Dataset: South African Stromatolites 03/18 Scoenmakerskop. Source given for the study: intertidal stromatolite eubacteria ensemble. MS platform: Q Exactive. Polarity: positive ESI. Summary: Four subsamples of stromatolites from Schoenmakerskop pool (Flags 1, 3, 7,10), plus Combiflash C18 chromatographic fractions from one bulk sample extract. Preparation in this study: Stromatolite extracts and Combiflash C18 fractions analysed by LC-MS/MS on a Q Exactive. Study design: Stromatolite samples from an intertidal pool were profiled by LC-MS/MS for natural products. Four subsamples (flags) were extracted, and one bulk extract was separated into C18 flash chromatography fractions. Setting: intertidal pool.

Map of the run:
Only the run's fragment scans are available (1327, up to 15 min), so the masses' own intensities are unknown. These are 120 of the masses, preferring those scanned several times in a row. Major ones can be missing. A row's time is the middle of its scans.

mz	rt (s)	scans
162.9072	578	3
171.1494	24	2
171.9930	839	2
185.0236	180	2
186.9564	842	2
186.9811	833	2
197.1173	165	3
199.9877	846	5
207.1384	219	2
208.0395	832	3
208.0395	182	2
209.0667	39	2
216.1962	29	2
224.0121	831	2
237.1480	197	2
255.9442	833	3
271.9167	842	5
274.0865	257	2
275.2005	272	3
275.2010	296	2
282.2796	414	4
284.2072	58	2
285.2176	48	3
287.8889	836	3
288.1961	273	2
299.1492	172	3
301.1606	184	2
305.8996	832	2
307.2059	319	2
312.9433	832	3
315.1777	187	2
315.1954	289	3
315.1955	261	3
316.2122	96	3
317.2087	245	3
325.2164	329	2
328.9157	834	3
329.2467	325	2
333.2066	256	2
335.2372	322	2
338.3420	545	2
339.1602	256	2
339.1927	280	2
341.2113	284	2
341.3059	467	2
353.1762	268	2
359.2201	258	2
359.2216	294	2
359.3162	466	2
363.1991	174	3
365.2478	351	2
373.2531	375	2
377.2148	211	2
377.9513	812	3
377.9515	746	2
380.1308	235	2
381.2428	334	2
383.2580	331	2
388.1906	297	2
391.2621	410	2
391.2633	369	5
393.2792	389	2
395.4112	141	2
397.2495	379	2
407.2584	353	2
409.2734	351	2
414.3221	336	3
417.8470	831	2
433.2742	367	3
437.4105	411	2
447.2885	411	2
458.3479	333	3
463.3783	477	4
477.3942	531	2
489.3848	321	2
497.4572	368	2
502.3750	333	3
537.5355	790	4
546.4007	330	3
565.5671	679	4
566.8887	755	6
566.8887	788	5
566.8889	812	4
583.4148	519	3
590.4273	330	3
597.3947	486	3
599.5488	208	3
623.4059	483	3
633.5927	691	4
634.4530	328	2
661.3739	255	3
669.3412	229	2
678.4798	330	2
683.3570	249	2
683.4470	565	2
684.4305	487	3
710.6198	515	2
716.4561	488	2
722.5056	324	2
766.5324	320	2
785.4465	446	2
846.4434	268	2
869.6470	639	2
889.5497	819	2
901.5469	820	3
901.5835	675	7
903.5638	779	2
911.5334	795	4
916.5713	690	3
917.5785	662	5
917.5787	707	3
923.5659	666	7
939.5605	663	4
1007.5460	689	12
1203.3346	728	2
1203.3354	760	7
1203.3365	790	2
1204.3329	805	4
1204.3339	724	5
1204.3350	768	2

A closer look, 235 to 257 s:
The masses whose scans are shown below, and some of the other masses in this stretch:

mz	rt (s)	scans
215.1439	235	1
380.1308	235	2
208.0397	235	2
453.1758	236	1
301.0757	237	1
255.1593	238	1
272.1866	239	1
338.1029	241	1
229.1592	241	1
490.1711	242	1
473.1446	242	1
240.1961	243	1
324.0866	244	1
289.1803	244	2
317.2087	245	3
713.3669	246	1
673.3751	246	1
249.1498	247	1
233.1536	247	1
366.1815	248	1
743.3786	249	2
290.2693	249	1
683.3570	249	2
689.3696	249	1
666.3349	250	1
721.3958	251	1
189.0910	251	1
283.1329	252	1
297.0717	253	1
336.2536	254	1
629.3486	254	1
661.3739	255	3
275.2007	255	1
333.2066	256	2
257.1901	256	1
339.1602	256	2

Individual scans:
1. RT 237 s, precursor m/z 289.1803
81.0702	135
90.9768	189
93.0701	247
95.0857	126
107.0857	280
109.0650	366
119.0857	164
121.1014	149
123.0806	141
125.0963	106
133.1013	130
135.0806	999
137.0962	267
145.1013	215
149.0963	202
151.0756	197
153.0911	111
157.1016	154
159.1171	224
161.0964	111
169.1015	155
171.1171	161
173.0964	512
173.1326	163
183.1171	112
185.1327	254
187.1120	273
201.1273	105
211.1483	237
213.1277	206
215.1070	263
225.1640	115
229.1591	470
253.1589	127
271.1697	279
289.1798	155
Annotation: The ion is C18H25O3+. (p = 1.00).
Fragment ions:
  m/z 289.1798 C18H25O3+ (precursor)
  m/z 271.1697 C18H23O2+ (H2O lost)
  m/z 253.1589 C18H21O+ (2 H2O lost)
  m/z 229.1591 C16H21O+ (C2H4O2 lost)
  m/z 225.1640 C17H21+ (CH2O2 + H2O lost)
  m/z 215.1070 C14H15O2+ (C4H10O lost)
  m/z 213.1277 C15H17O+ (C3H8O2 lost)
  m/z 211.1483 C16H19+ (C2H6O3 lost)
  m/z 201.1273 C14H17O+ (C4H8O2 lost)
  m/z 187.1120 C13H15O+
  m/z 185.1327 C14H17+
  m/z 183.1171 C14H15+
  m/z 173.1326 C13H17+
  m/z 173.0964 C12H13O+
  m/z 171.1171 C13H15+
  m/z 169.1015 C13H13+
  m/z 161.0964 C11H13O+
  m/z 159.1171 C12H15+
  m/z 157.1016 C12H13+
  m/z 153.0911 C9H13O2+
  m/z 151.0756 C9H11O2+
  m/z 149.0963 C10H13O+
  m/z 145.1013 C11H13+
  m/z 137.0962 C9H13O+
  m/z 135.0806 C9H11O+
  m/z 133.1013 C10H13+
  m/z 125.0963 C8H13O+
  m/z 123.0806 C8H11O+
  m/z 121.1014 C9H13+
  m/z 119.0857 C9H11+
  m/z 109.0650 C7H9O+
  m/z 107.0857 C8H11+
  m/z 95.0857 C7H11+
  m/z 93.0701 C7H9+
  m/z 81.0702 C6H9+

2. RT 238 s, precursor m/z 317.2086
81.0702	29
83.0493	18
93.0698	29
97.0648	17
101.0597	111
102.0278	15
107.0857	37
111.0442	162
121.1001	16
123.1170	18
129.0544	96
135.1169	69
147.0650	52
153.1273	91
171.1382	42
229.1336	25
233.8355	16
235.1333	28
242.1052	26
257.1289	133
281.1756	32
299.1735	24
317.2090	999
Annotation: Best ion formula, uncertain: C18H30NaO3+. This ion alone may not settle the call. (p = 0.81).
Fragment ions:
  m/z 317.2090 C18H30NaO3+ (precursor)
  m/z 171.1382 C10H19O2+
  m/z 153.1273 C10H17O+
  m/z 135.1169 C10H15+
  m/z 129.0544 C6H9O3+
  m/z 123.1170 C9H15+
  m/z 111.0442 C6H7O2+
  m/z 107.0857 C8H11+
  m/z 101.0597 C5H9O2+
  m/z 97.0648 C6H9O+
  m/z 93.0698 C7H9+
  m/z 83.0493 C5H7O+
  m/z 81.0702 C6H9+

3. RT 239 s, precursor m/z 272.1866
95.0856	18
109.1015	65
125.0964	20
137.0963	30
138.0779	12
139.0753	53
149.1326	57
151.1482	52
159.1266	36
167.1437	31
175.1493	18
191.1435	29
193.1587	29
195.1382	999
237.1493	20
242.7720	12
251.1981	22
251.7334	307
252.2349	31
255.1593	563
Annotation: Ion C14H26NO4+, likely [M+NH4]+ of C14H22O4; structure open. (p = 0.96).
Fragment ions:
  m/z 255.1593 C14H23O4+ (NH3 lost)
  m/z 195.1382 C12H19O2+ (C2H7NO2 lost)
  m/z 151.1482 C11H19+
  m/z 149.1326 C11H17+
  m/z 139.0753 C8H11O2+
  m/z 109.1015 C8H13+
Structure candidates for C14H22O4 [M+NH4]+, most likely first:
  CCC1(C(C)C)OC(=O)C(=C(C)OC(C)=O)C1C, p=16%
  CC(C)(C)CC(C)(C)C1=CC(=O)OC1CC(=O)O, p=6%
  CCC1(CC)OC(=O)C(=C(C)OC(C)=O)C1(C)C, p=5%
  other, p=73%

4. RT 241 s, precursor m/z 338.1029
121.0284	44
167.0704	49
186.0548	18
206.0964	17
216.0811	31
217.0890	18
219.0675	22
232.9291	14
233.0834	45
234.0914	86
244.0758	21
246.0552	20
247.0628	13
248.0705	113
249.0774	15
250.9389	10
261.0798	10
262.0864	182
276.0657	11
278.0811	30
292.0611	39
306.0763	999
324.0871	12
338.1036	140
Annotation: The ion is C19H16NO5+. (p = 0.98).
Fragment ions:
  m/z 338.1036 C19H16NO5+ (precursor)
  m/z 306.0763 C18H12NO4+ (CH4O lost)
  m/z 262.0864 C17H12NO2+ (C2H4O3 lost)
  m/z 248.0705 C16H10NO2+ (C3H6O3 lost)
  m/z 234.0914 C16H12NO+
  m/z 167.0704 C9H11O3+
  m/z 121.0284 C7H5O2+

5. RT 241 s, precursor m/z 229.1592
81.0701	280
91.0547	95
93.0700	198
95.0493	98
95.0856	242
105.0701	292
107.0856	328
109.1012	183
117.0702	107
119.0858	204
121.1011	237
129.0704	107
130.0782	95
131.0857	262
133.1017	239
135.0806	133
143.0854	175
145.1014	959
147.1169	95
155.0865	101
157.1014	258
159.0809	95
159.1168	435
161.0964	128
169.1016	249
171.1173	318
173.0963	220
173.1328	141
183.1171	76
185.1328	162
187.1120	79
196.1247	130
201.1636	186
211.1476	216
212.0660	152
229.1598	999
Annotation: The ion is C16H21O+. (p = 0.99).
Fragment ions:
  m/z 229.1598 C16H21O+ (precursor)
  m/z 211.1476 C16H19+ (H2O lost)
  m/z 201.1636 C15H21+ (CO lost)
  m/z 196.1247 C15H16+•
  m/z 187.1120 C13H15O+ (C3H6 lost)
  m/z 185.1328 C14H17+ (C2H4O lost)
  m/z 183.1171 C14H15+ (C2H6O lost)
  m/z 173.1328 C13H17+ (C3H4O lost)
  m/z 173.0963 C12H13O+ (C4H8 lost)
  m/z 171.1173 C13H15+ (C3H6O lost)
  m/z 169.1016 C13H13+ (C3H8O lost)
  m/z 161.0964 C11H13O+ (C5H8 lost)
  m/z 159.1168 C12H15+ (C4H6O lost)
  m/z 159.0809 C11H11O+ (C5H10 lost)
  m/z 157.1014 C12H13+ (C4H8O lost)
  m/z 155.0865 C12H11+ (C4H10O lost)
  m/z 147.1169 C11H15+ (C5H6O lost)
  m/z 145.1014 C11H13+ (C5H8O lost)
  m/z 143.0854 C11H11+ (C5H10O lost)
  m/z 135.0806 C9H11O+ (C7H10 lost)
  m/z 133.1017 C10H13+ (C6H8O lost)
  m/z 131.0857 C10H11+ (C6H10O lost)
  m/z 129.0704 C10H9+
  m/z 121.1011 C9H13+
  m/z 119.0858 C9H11+
  m/z 117.0702 C9H9+
  m/z 109.1012 C8H13+
  m/z 107.0856 C8H11+
  m/z 105.0701 C8H9+
  m/z 95.0856 C7H11+
  m/z 95.0493 C6H7O+
  m/z 93.0700 C7H9+
  m/z 91.0547 C7H7+
  m/z 81.0701 C6H9+

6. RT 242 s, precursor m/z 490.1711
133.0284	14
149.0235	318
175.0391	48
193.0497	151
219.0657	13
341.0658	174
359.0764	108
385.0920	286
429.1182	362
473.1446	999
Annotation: Ion C24H28NO10+, likely [M+NH4]+ of C24H24O10; structure open. (p = 0.98). Class: Carboxylic acids and derivatives.
Fragment ions:
  m/z 473.1446 C24H25O10+ (NH3 lost)
  m/z 429.1182 C22H21O9+ (C2H7NO lost)
  m/z 385.0920 C20H17O8+
  m/z 359.0764 C18H15O8+
  m/z 341.0658 C18H13O7+
  m/z 193.0497 C10H9O4+
  m/z 175.0391 C10H7O3+
  m/z 149.0235 C8H5O3+
Structure candidates for C24H24O10 [M+NH4]+, most likely first:
  O=C1OCCOCCOC(=O)c2ccc(cc2)C(=O)OCCOCCOC(=O)c2ccc1cc2, p=22%
  O=C1OCCOCCOC(=O)c2cccc(c2)C(=O)OCCOCCOC(=O)c2cccc1c2, p=13%
  O=C1OCCOCCOC(=O)c2ccccc2C(=O)OCCOCCOC(=O)c2ccccc21, p=5%
  other, p=60%

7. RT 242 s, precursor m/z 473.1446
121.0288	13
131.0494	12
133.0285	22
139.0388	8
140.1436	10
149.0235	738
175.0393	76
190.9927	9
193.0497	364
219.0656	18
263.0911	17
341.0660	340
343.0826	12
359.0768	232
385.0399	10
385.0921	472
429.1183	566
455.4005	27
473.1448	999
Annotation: Elutes with scan 6, and the two masses fit one molecule, C24H24O10, as [M+NH4]+ there and [M+H]+ here. The ion is then C24H25O10+.
Fragment ions:
  m/z 473.1448 C24H25O10+ (precursor)
  m/z 429.1183 C22H21O9+ (C2H4O lost)
  m/z 385.0921 C20H17O8+ (C4H8O2 lost)
  m/z 359.0768 C18H15O8+
  m/z 341.0660 C18H13O7+
  m/z 193.0497 C10H9O4+
  m/z 175.0393 C10H7O3+
  m/z 149.0235 C8H5O3+

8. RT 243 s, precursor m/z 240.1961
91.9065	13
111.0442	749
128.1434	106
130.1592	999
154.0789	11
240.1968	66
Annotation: Ion C14H26NO2+, likely [M+H]+ of C14H25NO2; structure open. (p = 0.92).
Fragment ions:
  m/z 240.1968 C14H26NO2+ (precursor)
  m/z 130.1592 C8H20N+
  m/z 128.1434 C8H18N+
  m/z 111.0442 C6H7O2+
Structure candidates for C14H25NO2 [M+H]+, most likely first:
  [5-[(octylamino)methyl]furan-2-yl]methanol, CCCCCCCCNCc1ccc(CO)o1, p=45%
  [5-[(dibutylamino)methyl]furan-2-yl]methanol, CCCCN(CCCC)Cc1ccc(CO)o1, p=24%
  [5-[[bis(2-methylpropyl)amino]methyl]furan-2-yl]methanol, CC(C)CN(Cc1ccc(CO)o1)CC(C)C, p=4%
  other, p=27%

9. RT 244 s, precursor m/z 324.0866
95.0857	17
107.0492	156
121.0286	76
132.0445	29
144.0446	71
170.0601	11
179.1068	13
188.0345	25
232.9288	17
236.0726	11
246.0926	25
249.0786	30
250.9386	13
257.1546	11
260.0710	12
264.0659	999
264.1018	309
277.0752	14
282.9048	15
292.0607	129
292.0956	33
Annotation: Best ion formula, uncertain: C18H14NO5+. (p = 0.74).
Fragment ions:
  m/z 292.0607 C17H10NO4+ (CH4O lost)
  m/z 264.0659 C16H10NO3+ (C2H4O2 lost)
  m/z 144.0446 C9H6NO+
  m/z 121.0286 C7H5O2+
  m/z 107.0492 C7H7O+

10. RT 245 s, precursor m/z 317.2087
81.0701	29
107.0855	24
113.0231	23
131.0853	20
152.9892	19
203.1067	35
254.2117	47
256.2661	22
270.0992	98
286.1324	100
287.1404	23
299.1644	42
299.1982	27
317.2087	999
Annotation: The ion is C18H30NaO3+. This ion alone may not settle the call.

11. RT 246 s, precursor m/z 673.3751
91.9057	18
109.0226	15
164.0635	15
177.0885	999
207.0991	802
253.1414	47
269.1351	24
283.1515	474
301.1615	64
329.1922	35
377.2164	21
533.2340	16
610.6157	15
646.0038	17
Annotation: Formula candidates: C36H58NaO8S+, score 0.48.

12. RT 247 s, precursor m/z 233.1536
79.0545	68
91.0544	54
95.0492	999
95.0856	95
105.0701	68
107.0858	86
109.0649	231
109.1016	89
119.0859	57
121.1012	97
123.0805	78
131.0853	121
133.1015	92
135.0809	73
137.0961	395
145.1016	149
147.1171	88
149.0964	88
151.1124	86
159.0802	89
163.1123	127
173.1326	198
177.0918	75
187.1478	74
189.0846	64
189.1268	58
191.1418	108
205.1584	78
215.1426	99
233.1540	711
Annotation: The ion is C15H21O2+. (p = 1.00).
Fragment ions:
  m/z 233.1540 C15H21O2+ (precursor)
  m/z 215.1426 C15H19O+ (H2O lost)
  m/z 205.1584 C14H21O+ (CO lost)
  m/z 189.1268 C13H17O+ (C2H4O lost)
  m/z 187.1478 C14H19+ (CH2O2 lost)
  m/z 177.0918 C11H13O2+ (C4H8 lost)
  m/z 173.1326 C13H17+ (C2H4O2 lost)
  m/z 163.1123 C11H15O+ (C4H6O lost)
  m/z 159.0802 C11H11O+ (C4H10O lost)
  m/z 151.1124 C10H15O+ (C5H6O lost)
  m/z 149.0964 C10H13O+ (C5H8O lost)
  m/z 147.1171 C11H15+ (C4H6O2 lost)
  m/z 145.1016 C11H13+ (C4H8O2 lost)
  m/z 137.0961 C9H13O+ (C6H8O lost)
  m/z 135.0809 C9H11O+ (C6H10O lost)
  m/z 133.1015 C10H13+
  m/z 131.0853 C10H11+
  m/z 123.0805 C8H11O+
  m/z 121.1012 C9H13+
  m/z 119.0859 C9H11+
  m/z 109.1016 C8H13+
  m/z 109.0649 C7H9O+
  m/z 107.0858 C8H11+
  m/z 105.0701 C8H9+
  m/z 95.0856 C7H11+
  m/z 95.0492 C6H7O+
  m/z 91.0544 C7H7+
  m/z 79.0545 C6H7+

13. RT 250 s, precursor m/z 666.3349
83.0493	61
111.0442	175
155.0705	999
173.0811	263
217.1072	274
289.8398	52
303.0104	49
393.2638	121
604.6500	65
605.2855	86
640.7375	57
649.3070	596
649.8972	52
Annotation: Ion C30H52NO15+, likely [M+NH4]+ of C30H48O15; structure open. (p = 0.92). Class: Carboxylic acids and derivatives.
Fragment ions:
  m/z 649.3070 C30H49O15+ (NH3 lost)
  m/z 393.2638 C23H37O5+
  m/z 217.1072 C10H17O5+
  m/z 173.0811 C8H13O4+
  m/z 155.0705 C8H11O3+
  m/z 111.0442 C6H7O2+
  m/z 83.0493 C5H7O+
Structure candidates for C30H48O15 [M+NH4]+, most likely first:
  O=C1CCCCC(=O)OCCOCCOC(=O)CCCCC(=O)OCCOCCOC(=O)CCCCC(=O)OCCOCCO1 (in silico), p=21%
  other, p=79%

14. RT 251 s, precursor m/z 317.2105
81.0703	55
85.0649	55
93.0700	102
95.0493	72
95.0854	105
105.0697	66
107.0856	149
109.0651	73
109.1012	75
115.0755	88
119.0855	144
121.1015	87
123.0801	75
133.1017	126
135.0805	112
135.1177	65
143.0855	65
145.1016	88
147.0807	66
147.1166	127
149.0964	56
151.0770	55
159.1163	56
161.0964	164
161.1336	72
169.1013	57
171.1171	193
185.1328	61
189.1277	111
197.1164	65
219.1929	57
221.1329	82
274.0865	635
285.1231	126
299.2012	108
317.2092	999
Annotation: Mass differences fit H2O to 299.2012. By mass alone: 171.1171 C13H15+, 169.1013 C13H13+, 149.0964 C10H13O+, 147.1166 C11H15+, 145.1016 C11H13+, 143.0855 C11H11+, 135.1177 C10H15+, 135.0805 C9H11O+, 133.1017 C10H13+, 121.1015 C9H13+, 119.0855 C9H11+, 115.0755 C6H11O2+, 109.1012 C8H13+, 109.0651 C7H9O+, 107.0856 C8H11+, 105.0697 C8H9+, 95.0854 C7H11+, 95.0493 C6H7O+, 93.0700 C7H9+, 85.0649 C5H9O+, 81.0703 C6H9+.

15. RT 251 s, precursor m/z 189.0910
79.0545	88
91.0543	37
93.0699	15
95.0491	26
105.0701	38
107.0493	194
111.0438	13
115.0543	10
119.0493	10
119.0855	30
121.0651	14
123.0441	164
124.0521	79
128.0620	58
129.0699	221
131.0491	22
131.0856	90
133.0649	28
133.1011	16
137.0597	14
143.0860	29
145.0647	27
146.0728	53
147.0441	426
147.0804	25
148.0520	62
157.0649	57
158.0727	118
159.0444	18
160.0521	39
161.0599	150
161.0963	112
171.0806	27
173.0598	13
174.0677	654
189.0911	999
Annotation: The ion is C12H13O2+. (p = 0.98).
Fragment ions:
  m/z 189.0911 C12H13O2+ (precursor)
  m/z 174.0677 C11H10O2+•
  m/z 171.0806 C12H11O+ (H2O lost)
  m/z 161.0963 C11H13O+ (CO lost)
  m/z 161.0599 C10H9O2+ (C2H4 lost)
  m/z 158.0727 C11H10O+•
  m/z 157.0649 C11H9O+ (CH4O lost)
  m/z 147.0441 C9H7O2+ (C3H6 lost)
  m/z 145.0647 C10H9O+ (C2H4O lost)
  m/z 143.0860 C11H11+ (CH2O2 lost)
  m/z 133.0649 C9H9O+ (C3H4O lost)
  m/z 131.0856 C10H11+ (C2H2O2 lost)
  m/z 129.0699 C10H9+ (C2H4O2 lost)
  m/z 124.0521 C7H8O2+•
  m/z 123.0441 C7H7O2+ (C5H6 lost)
  m/z 119.0855 C9H11+ (C3H2O2 lost)
  m/z 107.0493 C7H7O+ (C5H6O lost)
  m/z 105.0701 C8H9+ (C4H4O2 lost)
  m/z 91.0543 C7H7+ (C5H6O2 lost)
  m/z 79.0545 C6H7+

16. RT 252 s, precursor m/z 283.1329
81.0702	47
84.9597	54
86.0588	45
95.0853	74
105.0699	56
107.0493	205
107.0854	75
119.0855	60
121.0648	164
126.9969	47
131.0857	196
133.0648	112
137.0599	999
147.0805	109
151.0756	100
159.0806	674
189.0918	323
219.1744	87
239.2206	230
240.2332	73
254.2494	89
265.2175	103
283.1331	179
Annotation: Ion C18H19O3+, likely [M+H]+ of C18H18O3; structure open. (p = 0.77).
Fragment ions:
  m/z 283.1331 C18H19O3+ (precursor)
  m/z 189.0918 C12H13O2+ (C6H6O lost)
  m/z 159.0806 C11H11O+
  m/z 151.0756 C9H11O2+
  m/z 147.0805 C10H11O+
  m/z 137.0599 C8H9O2+
  m/z 133.0648 C9H9O+
  m/z 131.0857 C10H11+
  m/z 121.0648 C8H9O+
  m/z 119.0855 C9H11+
  m/z 107.0854 C8H11+
  m/z 107.0493 C7H7O+
  m/z 105.0699 C8H9+
  m/z 95.0853 C7H11+
  m/z 81.0702 C6H9+
Structure candidates for C18H18O3 [M+H]+, most likely first:
  C=CC(C=Cc1ccc(OC)c(O)c1)c1ccc(O)cc1, p=7%
  Oc1ccc(C2Oc3ccc(O)cc3C3CCCC32)cc1, p=5%
  C=C(Cc1ccc(O)cc1)C(=C)c1ccc(OC)cc1O, p=4%
  other, p=84%

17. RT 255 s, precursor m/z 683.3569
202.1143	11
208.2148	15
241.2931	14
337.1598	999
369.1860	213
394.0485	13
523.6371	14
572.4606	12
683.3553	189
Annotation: Formula candidates: C40H52NaO8+, score 0.16; C42H51O8+, score 0.10.

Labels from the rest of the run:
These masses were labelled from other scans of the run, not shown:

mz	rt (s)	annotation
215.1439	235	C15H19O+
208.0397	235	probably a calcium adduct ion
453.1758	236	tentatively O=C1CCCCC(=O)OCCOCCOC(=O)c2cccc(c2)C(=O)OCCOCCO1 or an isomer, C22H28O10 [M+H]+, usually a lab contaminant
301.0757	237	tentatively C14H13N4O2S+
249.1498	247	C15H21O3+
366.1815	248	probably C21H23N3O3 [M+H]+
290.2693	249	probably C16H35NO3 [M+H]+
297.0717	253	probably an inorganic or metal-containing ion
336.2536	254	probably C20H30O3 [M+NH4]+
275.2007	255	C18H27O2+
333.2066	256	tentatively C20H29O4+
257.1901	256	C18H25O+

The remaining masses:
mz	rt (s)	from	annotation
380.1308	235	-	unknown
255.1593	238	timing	probably [M+H]+ of the molecule that gives 272.1866 (C14H22O4)
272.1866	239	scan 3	probably C14H22O4 [M+NH4]+
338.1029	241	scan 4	C19H16NO5+
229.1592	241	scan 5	C16H21O+
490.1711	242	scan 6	probably C24H24O10 [M+NH4]+
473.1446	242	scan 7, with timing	probably [M+H]+ of the molecule that gives 490.1711 (C24H24O10)
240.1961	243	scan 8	probably C14H25NO2 [M+H]+
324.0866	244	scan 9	tentatively C18H14NO5+
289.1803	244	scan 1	C18H25O3+
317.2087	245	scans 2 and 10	tentatively C18H30NaO3+
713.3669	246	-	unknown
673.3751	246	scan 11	unknown
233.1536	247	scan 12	C15H21O2+
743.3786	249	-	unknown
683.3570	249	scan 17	unknown
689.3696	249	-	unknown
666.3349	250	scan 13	probably C30H48O15 [M+NH4]+
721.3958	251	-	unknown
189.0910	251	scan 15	C12H13O2+
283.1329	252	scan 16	probably C18H18O3 [M+H]+
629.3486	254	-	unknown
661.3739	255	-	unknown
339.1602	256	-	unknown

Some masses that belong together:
- At 239 s, 2 masses probably come from one molecule, C14H22O4: 272.1866 [M+NH4]+ and 255.1593 [M+H]+.
- At 242 s, 2 masses probably come from one molecule, C24H24O10: 490.1711 [M+NH4]+ and 473.1446 [M+H]+.